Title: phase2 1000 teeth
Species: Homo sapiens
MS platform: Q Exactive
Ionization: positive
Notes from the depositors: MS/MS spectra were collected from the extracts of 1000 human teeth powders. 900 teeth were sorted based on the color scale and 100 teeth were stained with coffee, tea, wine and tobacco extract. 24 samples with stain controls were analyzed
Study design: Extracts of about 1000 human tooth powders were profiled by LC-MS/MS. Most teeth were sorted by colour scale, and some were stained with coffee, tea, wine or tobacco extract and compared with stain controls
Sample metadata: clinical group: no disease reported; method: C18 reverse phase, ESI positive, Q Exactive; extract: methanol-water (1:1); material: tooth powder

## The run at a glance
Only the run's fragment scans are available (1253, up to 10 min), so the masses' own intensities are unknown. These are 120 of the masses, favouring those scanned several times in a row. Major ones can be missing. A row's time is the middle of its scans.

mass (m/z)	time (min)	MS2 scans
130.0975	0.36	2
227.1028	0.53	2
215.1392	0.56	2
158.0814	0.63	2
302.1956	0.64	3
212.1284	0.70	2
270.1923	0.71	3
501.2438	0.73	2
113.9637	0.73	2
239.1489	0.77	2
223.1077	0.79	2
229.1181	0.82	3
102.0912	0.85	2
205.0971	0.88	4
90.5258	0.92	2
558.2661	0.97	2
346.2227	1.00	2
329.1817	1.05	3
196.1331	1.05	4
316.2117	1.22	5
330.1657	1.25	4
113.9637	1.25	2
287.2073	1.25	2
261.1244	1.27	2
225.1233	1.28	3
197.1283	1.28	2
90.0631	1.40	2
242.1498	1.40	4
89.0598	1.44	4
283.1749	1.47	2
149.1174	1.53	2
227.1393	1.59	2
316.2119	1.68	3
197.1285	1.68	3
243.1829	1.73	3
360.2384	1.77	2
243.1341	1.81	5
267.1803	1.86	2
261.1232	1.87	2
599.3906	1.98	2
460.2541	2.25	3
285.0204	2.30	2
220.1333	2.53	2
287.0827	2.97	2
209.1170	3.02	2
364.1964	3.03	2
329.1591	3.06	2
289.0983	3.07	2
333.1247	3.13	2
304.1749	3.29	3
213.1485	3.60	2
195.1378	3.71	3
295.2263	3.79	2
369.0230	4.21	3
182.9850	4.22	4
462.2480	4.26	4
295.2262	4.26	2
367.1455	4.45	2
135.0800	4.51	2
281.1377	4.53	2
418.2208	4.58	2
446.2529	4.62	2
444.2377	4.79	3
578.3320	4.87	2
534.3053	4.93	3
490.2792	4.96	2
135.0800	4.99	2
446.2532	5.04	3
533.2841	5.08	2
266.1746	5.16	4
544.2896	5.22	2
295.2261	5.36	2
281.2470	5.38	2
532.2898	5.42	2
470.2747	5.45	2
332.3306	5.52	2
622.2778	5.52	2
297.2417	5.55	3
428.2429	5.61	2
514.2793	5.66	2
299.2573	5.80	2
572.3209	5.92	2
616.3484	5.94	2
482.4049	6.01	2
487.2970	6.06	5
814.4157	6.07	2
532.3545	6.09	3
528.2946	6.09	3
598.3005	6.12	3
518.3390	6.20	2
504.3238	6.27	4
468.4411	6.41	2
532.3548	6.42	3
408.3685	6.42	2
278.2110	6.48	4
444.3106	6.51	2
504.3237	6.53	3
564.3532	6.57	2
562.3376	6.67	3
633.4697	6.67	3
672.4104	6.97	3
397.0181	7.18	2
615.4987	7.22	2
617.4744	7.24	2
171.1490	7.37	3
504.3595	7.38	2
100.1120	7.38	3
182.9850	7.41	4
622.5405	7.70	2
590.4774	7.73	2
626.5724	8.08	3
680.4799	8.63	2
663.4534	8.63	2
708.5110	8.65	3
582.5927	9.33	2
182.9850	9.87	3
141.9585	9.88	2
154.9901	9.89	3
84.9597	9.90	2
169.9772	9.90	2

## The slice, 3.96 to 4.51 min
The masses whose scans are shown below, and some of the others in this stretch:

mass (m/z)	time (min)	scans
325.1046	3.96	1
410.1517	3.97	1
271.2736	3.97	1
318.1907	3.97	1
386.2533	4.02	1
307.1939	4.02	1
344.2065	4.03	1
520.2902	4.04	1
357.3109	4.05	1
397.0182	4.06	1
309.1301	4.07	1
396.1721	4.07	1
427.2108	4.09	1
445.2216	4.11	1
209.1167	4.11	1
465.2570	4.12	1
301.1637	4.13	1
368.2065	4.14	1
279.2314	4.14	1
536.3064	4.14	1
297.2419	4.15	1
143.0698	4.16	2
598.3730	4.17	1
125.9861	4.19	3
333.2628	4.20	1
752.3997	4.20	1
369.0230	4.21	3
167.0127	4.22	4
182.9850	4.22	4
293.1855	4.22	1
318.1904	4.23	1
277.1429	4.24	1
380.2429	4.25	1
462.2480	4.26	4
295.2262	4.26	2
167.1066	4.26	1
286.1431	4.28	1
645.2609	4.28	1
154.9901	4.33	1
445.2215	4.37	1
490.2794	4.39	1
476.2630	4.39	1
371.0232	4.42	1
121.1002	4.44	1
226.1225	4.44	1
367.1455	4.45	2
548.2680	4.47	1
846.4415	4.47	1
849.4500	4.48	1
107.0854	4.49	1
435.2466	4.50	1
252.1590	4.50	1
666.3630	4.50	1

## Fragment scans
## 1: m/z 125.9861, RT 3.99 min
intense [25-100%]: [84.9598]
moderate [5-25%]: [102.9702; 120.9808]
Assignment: Probably not a sample metabolite as such: calcium adduct ion, CaC3H4NO2+.

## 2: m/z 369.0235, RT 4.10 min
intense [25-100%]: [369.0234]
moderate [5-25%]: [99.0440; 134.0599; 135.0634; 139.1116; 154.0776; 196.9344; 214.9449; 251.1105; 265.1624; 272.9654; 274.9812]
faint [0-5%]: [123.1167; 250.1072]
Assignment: Reads as inorganic or metal-containing ion. This scan alone may not settle the call.

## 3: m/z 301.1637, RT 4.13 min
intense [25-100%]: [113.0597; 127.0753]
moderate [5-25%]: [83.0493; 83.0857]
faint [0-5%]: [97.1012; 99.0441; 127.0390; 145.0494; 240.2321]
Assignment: Likely formula C15H24O6 ([M+H]+, ion C15H25O6+).
Annotated peaks:
- m/z 83.0493 C5H7O+
- m/z 83.0857 C6H11+
- m/z 113.0597 C6H9O2+
- m/z 127.0753 C7H11O2+
Ranked candidates for C15H24O6 [M+H]+:
- C=C(C)C(=O)OCCOCCOCCOC(=O)C(C)=CC (in silico) 20%
- something else 80%

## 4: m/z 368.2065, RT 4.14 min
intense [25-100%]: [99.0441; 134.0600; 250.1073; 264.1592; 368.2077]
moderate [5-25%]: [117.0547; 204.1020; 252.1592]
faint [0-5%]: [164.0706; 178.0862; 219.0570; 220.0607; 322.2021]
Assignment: Ion formula C19H30NO6+; adduct and structure open. Likely class: Benzene and substituted derivatives.
Annotated peaks:
- m/z 99.0441 C5H7O2+
- m/z 117.0547 C5H9O3+
- m/z 134.0600 C8H8NO+
- m/z 164.0706 C9H10NO2+
- m/z 204.1020 C12H14NO2+
- m/z 250.1073 C13H16NO4+
- m/z 252.1592 C14H22NO3+
- m/z 264.1592 C15H22NO3+
- m/z 368.2077 precursor

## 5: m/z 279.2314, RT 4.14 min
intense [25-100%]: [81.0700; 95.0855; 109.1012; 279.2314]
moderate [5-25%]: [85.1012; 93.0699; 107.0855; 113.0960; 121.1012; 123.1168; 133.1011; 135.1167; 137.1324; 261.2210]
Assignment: [M+H]+ of FA 18:3, C18H30O2; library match, given at the level the spectrum supports. Class: fatty acid.
Annotated peaks:
- m/z 81.0700 C6H9+
- m/z 93.0699 C7H9+
- m/z 95.0855 C7H11+
- m/z 107.0855 C8H11+
- m/z 109.1012 C8H13+
- m/z 121.1012 C9H13+
- m/z 123.1168 C9H15+
- m/z 133.1011 C10H13+
- m/z 135.1167 C10H15+
- m/z 137.1324 C10H17+
- m/z 261.2210 C18H29O+ (loss of H2O)
- m/z 279.2314 precursor

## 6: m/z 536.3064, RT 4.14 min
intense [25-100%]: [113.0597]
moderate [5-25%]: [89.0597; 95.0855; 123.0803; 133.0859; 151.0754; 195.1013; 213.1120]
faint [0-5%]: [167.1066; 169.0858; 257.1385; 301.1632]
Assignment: Likely formula C25H42O11 ([M+NH4]+, ion C25H46NO11+). Likely class: Carboxylic acids and derivatives.
Annotated peaks:
- m/z 89.0597 C4H9O2+
- m/z 95.0855 C7H11+
- m/z 113.0597 C6H9O2+
- m/z 123.0803 C8H11O+
- m/z 133.0859 C6H13O3+
- m/z 151.0754 C9H11O2+
- m/z 195.1013 C11H15O3+
- m/z 213.1120 C11H17O4+

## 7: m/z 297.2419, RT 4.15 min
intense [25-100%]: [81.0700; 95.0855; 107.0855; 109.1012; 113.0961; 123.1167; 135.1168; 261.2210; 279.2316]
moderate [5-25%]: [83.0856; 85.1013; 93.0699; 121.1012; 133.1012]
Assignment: Ion formula C18H33O3+; adduct and structure open.
Annotated peaks:
- m/z 81.0700 C6H9+
- m/z 83.0856 C6H11+
- m/z 85.1013 C6H13+
- m/z 93.0699 C7H9+
- m/z 95.0855 C7H11+
- m/z 107.0855 C8H11+
- m/z 109.1012 C8H13+
- m/z 113.0961 C7H13O+
- m/z 121.1012 C9H13+
- m/z 123.1167 C9H15+
- m/z 133.1012 C10H13+
- m/z 135.1168 C10H15+
- m/z 261.2210 C18H29O+ (loss of 2 H2O)
- m/z 279.2316 C18H31O2+ (loss of H2O)

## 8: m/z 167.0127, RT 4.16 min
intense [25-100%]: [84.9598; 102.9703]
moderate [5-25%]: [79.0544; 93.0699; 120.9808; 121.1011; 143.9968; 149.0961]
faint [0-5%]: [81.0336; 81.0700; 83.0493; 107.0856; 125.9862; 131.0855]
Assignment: Reads as inorganic or metal-containing ion.

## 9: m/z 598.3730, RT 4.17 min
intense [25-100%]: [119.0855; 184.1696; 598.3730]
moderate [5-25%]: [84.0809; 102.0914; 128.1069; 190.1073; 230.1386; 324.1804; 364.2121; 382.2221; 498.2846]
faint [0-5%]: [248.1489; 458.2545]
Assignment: Ranked ion formulas (unconfirmed): C35H52NO7+, score 0.77. If C35H52NO7+: fragment formulas: 498.2846 C29H40NO6+, 458.2545 C26H36NO6+, 382.2221 C20H32NO6+, 364.2121 C20H30NO5+, 324.1804 C17H26NO5+, 248.1489 C11H22NO5+, 230.1386 C11H20NO4+, 190.1073 C8H16NO4+, 184.1696 C11H22NO+, 119.0855 C9H11+.

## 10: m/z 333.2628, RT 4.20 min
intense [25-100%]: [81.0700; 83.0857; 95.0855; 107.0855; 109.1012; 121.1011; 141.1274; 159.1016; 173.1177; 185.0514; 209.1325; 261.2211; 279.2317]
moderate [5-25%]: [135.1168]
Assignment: Tentative composition C18H37O5+.
Annotated peaks:
- m/z 81.0700 C6H9+
- m/z 83.0857 C6H11+
- m/z 95.0855 C7H11+
- m/z 107.0855 C8H11+
- m/z 109.1012 C8H13+
- m/z 121.1011 C9H13+
- m/z 135.1168 C10H15+
- m/z 141.1274 C9H17O+
- m/z 159.1016 C8H15O3+
- m/z 173.1177 C9H17O3+
- m/z 261.2211 C18H29O+
- m/z 279.2317 C18H31O2+ (loss of 3 H2O)
Ranked candidates for C18H36O5 [M+H]+:
- Isophloionolic acid, O=C(O)CCCCCCCC(O)C(O)CCCCCCCCO 14%
- 9,10,12-trihydroxyoctadecanoic acid, CCCCCCC(O)CC(O)C(O)CCCCCCCC(=O)O 4%
- something else 82%

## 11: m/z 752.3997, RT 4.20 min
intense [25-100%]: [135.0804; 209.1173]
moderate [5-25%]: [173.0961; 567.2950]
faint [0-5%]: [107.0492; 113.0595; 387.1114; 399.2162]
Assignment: Likely formula C42H54O11 ([M+NH4]+, ion C42H58NO11+). Likely class: Benzene and substituted derivatives.
Annotated peaks:
- m/z 107.0492 C7H7O+
- m/z 135.0804 C9H11O+
- m/z 173.0961 C12H13O+
- m/z 209.1173 C12H17O3+
- m/z 567.2950 C33H43O8+
Ranked candidates for C42H54O11 [M+NH4]+:
- CC(C)(c1ccc(OCC(O)CO)cc1)c1ccc(OCC(O)COCC(O)COc2ccc(C(C)(C)c3ccc(OCC(O)CO)cc3)cc2)cc1 (in silico) 15%
- CC(C)(c1ccc(OCC(O)CO)cc1)c1ccc(OCC(O)COC(CO)COc2ccc(C(C)(C)c3ccc(OCC(O)CO)cc3)cc2)cc1 7%
- something else 78%

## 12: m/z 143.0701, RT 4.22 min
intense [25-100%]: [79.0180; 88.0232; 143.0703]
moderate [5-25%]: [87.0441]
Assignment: Ion formula C7H11O3+; adduct and structure open.
Annotated peaks:
- m/z 79.0180 C5H3O+
- m/z 87.0441 C4H7O2+ (loss of C3H4O)
- m/z 143.0703 precursor
Ranked candidates for C7H10O3 [M+H]+:
- Glycidyl methacrylate, C=C(C)C(=O)OCC1CO1 8%
- Diallyl carbonate, C=CCOC(=O)OCC=C 4%
- something else 88%

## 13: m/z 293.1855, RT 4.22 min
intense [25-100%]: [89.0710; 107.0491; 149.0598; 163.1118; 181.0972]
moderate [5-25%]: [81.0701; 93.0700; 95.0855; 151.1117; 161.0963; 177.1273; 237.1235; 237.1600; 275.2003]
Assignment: Likely formula C16H24N2O3 ([M+H]+, ion C16H25N2O3+). Likely class: Benzene and substituted derivatives.
Annotated peaks:
- m/z 81.0701 C6H9+
- m/z 89.0710 C3H9N2O+
- m/z 93.0700 C7H9+
- m/z 95.0855 C7H11+
- m/z 107.0491 C7H7O+
- m/z 149.0598 C9H9O2+
- m/z 151.1117 C10H15O+
- m/z 161.0963 C11H13O+
- m/z 163.1118 C11H15O+
- m/z 177.1273 C12H17O+
- m/z 181.0972 C9H13N2O2+
- m/z 237.1235 C12H17N2O3+ (loss of C4H8)
- m/z 237.1600 C13H21N2O2+ (loss of C3H4O)
Ranked candidates for C16H24N2O3 [M+H]+:
- CCC(=O)NNC(=O)CCc1ccc(O)c(C(C)(C)C)c1 (in silico) 19%
- something else 81%

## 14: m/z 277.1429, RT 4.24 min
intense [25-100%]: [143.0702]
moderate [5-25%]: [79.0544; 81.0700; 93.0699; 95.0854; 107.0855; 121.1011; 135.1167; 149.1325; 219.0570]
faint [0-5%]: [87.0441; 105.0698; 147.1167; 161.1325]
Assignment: Ion formula C16H21O4+; adduct and structure open. May be an in-source fragment.
Annotated peaks:
- m/z 79.0544 C6H7+
- m/z 81.0700 C6H9+
- m/z 87.0441 C4H7O2+
- m/z 93.0699 C7H9+
- m/z 95.0854 C7H11+
- m/z 105.0698 C8H9+
- m/z 107.0855 C8H11+
- m/z 121.1011 C9H13+
- m/z 135.1167 C10H15+
- m/z 143.0702 C7H11O3+
- m/z 147.1167 C11H15+
- m/z 149.1325 C11H17+
- m/z 161.1325 C12H17+

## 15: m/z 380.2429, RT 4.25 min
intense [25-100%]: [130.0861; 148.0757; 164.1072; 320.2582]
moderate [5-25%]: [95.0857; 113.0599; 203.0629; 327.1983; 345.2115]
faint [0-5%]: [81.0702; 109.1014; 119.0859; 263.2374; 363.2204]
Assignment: Ion formula C21H34NO5+; adduct and structure open.
Annotated peaks:
- m/z 81.0702 C6H9+
- m/z 95.0857 C7H11+
- m/z 109.1014 C8H13+
- m/z 113.0599 C6H9O2+
- m/z 119.0859 C9H11+
- m/z 130.0861 C6H12NO2+
- m/z 148.0757 C9H10NO+
- m/z 164.1072 C10H14NO+
- m/z 263.2374 C18H31O+

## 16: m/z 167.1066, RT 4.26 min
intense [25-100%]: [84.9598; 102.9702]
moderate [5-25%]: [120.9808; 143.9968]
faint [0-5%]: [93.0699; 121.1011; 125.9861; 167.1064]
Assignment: Tentative composition C10H15O2+. Some main peaks are unassigned, so the spectrum may be mixed.

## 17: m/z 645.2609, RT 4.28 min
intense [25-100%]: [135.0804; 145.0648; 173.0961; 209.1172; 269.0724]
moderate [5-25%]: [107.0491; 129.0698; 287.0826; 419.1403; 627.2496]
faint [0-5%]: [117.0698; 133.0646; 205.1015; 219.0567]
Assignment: Ranked ion formulas (unconfirmed): C37H42O8P+, score 0.51; C27H41N4O14+, score 0.20. Top candidate: [M+H]+ of C37H41O8P. If C37H42O8P+: peaks explained: 627.2496 C37H40O7P+, 419.1403 C25H24O4P+, 287.0826 C16H16O3P+, 209.1172 C12H17O3+, 205.1015 C16H13+, 173.0961 C12H13O+, 145.0648 C10H9O+, 135.0804 C9H11O+, 133.0646 C9H9O+, 129.0698 C10H9+, 107.0491 C7H7O+.

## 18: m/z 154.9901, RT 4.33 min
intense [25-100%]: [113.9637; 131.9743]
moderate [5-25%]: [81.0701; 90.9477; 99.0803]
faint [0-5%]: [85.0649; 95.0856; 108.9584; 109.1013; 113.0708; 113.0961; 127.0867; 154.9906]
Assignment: Reads as inorganic or metal-containing ion.

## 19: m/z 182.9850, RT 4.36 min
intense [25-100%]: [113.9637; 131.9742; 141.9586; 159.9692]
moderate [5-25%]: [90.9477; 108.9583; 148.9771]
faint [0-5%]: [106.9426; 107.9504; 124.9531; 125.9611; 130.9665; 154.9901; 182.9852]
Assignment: Probably not a sample metabolite as such: iron adduct ion, FeC5H7N2O2+.

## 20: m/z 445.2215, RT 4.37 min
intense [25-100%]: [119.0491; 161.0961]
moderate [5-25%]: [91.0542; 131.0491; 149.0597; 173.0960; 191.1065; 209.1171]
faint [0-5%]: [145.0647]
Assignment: Likely formula C25H32O7 ([M+H]+, ion C25H33O7+). Likely class: Benzene and substituted derivatives.
Annotated peaks:
- m/z 91.0542 C7H7+
- m/z 119.0491 C8H7O+
- m/z 131.0491 C9H7O+
- m/z 149.0597 C9H9O2+
- m/z 161.0961 C11H13O+
- m/z 173.0960 C12H13O+
- m/z 191.1065 C12H15O2+
- m/z 209.1171 C12H17O3+
Ranked candidates for C25H32O7 [M+H]+:
- C=C(C)C(=O)OCC(O)COc1ccc(C(C)(C)c2ccc(OCC(O)CO)cc2)cc1 (in silico) 11%
- CC(C)(c1ccc(OCC(O)COCOCC2CO2)cc1)c1ccc(OCC2CO2)cc1 7%
- C=CC(=O)OCC(O)COc1ccc(C(C)(C)c2ccc(OCC(O)COC)cc2)cc1 3%
- something else 79%

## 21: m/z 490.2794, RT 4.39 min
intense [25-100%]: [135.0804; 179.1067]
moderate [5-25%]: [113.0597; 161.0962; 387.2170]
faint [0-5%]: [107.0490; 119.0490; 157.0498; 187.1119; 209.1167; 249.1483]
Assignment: Likely formula C27H36O7 ([M+NH4]+, ion C27H40NO7+). Likely class: Benzene and substituted derivatives.
Annotated peaks:
- m/z 113.0597 C6H9O2+
- m/z 135.0804 C9H11O+
- m/z 161.0962 C11H13O+
- m/z 179.1067 C11H15O2+
- m/z 387.2170 C23H31O5+

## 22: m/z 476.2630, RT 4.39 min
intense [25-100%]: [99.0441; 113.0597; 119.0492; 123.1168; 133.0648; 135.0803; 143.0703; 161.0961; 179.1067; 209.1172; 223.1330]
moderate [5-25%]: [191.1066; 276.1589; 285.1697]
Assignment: Likely formula C26H34O7 ([M+NH4]+, ion C26H38NO7+). This scan alone may not settle the call.
Annotated peaks:
- m/z 99.0441 C5H7O2+
- m/z 113.0597 C6H9O2+
- m/z 119.0492 C8H7O+
- m/z 123.1168 C9H15+
- m/z 133.0648 C9H9O+
- m/z 135.0803 C9H11O+
- m/z 143.0703 C7H11O3+
- m/z 161.0961 C11H13O+
- m/z 179.1067 C11H15O2+
- m/z 191.1066 C12H15O2+
- m/z 209.1172 C12H17O3+
- m/z 223.1330 C13H19O3+
- m/z 276.1589 C16H22NO3+
- m/z 285.1697 C15H25O5+
Ranked candidates for C26H34O7 [M+NH4]+:
- CC=CC(=O)OCC(O)COc1ccc(C(C)(C)c2ccc(OCC(O)COC)cc2)cc1 9%
- C=C(C)C(=O)OCC(O)COc1ccc(C(C)(C)c2ccc(OCC(O)COC)cc2)cc1 (in silico) 7%
- something else 84%

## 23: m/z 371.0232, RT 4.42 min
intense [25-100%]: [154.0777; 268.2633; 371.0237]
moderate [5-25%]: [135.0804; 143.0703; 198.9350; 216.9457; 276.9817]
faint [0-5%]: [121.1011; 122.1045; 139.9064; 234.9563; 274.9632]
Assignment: Reads as inorganic or metal-containing ion. This scan alone may not settle the call.

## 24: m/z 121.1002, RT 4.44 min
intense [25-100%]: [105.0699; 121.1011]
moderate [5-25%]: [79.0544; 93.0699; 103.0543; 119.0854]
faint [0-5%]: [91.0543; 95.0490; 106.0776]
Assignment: Ion formula C9H13+; adduct and structure open.
Annotated peaks:
- m/z 79.0544 C6H7+ (loss of C3H6)
- m/z 91.0543 C7H7+ (loss of C2H6)
- m/z 93.0699 C7H9+ (loss of C2H4)
- m/z 105.0699 C8H9+ (loss of CH4)
- m/z 121.1011 precursor

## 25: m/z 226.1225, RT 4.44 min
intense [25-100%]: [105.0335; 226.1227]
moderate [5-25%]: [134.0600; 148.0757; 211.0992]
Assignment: Likely [4-(dimethylamino)phenyl]-phenylmethanone, CN(C)c1ccc(C(=O)c2ccccc2)cc1 (C15H15NO, [M+H]+). Likely class: Benzene and substituted derivatives.
Annotated peaks:
- m/z 105.0335 C7H5O+ benzoyl
- m/z 134.0600 C8H8NO+ (loss of C7H8)
- m/z 148.0757 C9H10NO+ (*C(=O)c1ccc(N(C)C)cc1)
- m/z 211.0992 C14H13NO+•
- m/z 226.1227 precursor
Ranked candidates for C15H15NO [M+H]+:
- [4-(dimethylamino)phenyl]-phenylmethanone, CN(C)c1ccc(C(=O)c2ccccc2)cc1 72%
- something else 28%

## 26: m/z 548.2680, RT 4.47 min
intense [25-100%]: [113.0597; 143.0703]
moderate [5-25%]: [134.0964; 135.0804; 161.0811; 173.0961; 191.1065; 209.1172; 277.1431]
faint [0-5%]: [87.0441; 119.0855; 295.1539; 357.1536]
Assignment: By mass alone: 161.0811 C7H13O4+, 143.0703 C7H11O3+, 135.0804 C9H11O+, 134.0964 C9H12N+, 113.0597 C6H9O2+. Ranked ion formulas (unconfirmed): C25H42NO12+, score 0.43; C29H42NO7S+, score 0.15.

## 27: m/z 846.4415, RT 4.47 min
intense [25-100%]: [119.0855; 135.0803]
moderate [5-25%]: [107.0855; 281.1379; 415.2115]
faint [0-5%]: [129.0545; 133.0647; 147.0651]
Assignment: [2M+NH4]+ of C24H30O6; a weak lead is Dimethyldibenzylidene sorbitol, Cc1ccc(C2OC3COC(c4ccc(C)c(C)c4)OC3C(C(O)CO)O2)cc1C or something close to it. This ion alone may not settle the call.
Annotated peaks:
- m/z 107.0855 C8H11+
- m/z 119.0855 C9H11+
- m/z 135.0803 C9H11O+
- m/z 281.1379 C15H21O5+
- m/z 415.2115 C24H31O6+

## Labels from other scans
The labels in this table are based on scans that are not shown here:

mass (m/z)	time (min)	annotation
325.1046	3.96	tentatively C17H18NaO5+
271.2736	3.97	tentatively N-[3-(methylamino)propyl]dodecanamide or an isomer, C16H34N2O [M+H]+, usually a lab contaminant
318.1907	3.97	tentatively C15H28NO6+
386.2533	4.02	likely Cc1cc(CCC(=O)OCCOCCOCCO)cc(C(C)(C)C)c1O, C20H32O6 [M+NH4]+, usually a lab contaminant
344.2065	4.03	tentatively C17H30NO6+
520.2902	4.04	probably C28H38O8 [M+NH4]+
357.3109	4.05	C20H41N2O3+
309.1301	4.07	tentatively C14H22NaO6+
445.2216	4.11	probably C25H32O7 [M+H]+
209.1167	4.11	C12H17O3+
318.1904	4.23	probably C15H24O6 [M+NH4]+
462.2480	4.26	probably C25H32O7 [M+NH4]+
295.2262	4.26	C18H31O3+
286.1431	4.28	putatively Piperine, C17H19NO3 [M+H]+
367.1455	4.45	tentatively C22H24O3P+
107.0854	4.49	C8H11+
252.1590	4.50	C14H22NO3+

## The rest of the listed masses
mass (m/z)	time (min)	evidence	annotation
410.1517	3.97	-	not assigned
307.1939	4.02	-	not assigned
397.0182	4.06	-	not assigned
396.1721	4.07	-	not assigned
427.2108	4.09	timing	probably [M+H-H2O]+ of the molecule that gives 445.2216 (C25H32O7)
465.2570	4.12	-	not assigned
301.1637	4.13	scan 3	probably C15H24O6 [M+H]+
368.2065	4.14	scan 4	C19H30NO6+
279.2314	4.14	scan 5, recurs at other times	putatively FA 18:3, C18H30O2 [M+H]+ (perhaps background, or a peak's tail)
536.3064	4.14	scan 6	probably C25H42O11 [M+NH4]+
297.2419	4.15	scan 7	C18H33O3+
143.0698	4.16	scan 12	C7H11O3+
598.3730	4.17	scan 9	not assigned
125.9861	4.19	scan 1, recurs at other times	probably a calcium adduct ion (perhaps background, or a peak's tail)
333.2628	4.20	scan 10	tentatively C18H37O5+
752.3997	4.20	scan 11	probably C42H54O11 [M+NH4]+
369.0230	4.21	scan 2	probably an inorganic or metal-containing ion
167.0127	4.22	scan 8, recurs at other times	probably an inorganic or metal-containing ion (perhaps background, or a peak's tail)
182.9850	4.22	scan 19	probably an iron adduct ion
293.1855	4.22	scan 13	probably C16H24N2O3 [M+H]+
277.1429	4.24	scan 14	C16H21O4+
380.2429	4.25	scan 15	C21H34NO5+
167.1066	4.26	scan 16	tentatively C10H15O2+ (the spectrum may be mixed)
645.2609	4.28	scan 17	not assigned
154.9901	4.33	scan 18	probably an inorganic or metal-containing ion
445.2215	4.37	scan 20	probably C25H32O7 [M+H]+
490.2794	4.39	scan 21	probably C27H36O7 [M+NH4]+, in a PEG-type series, so probably a contaminant
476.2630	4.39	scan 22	probably C26H34O7 [M+NH4]+
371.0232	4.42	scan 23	probably an inorganic or metal-containing ion
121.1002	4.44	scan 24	C9H13+
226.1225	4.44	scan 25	likely [4-(dimethylamino)phenyl]-phenylmethanone, C15H15NO [M+H]+, usually a lab contaminant
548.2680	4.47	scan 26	not assigned
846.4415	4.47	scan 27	tentatively Dimethyldibenzylidene sorbitol or an isomer, C24H30O6 [2M+NH4]+
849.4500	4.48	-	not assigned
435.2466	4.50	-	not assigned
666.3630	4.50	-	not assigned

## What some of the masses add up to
- At 4.11 min, 2 masses probably come from one molecule, C25H32O7: 445.2216 [M+H]+ and 427.2108 [M+H-H2O]+.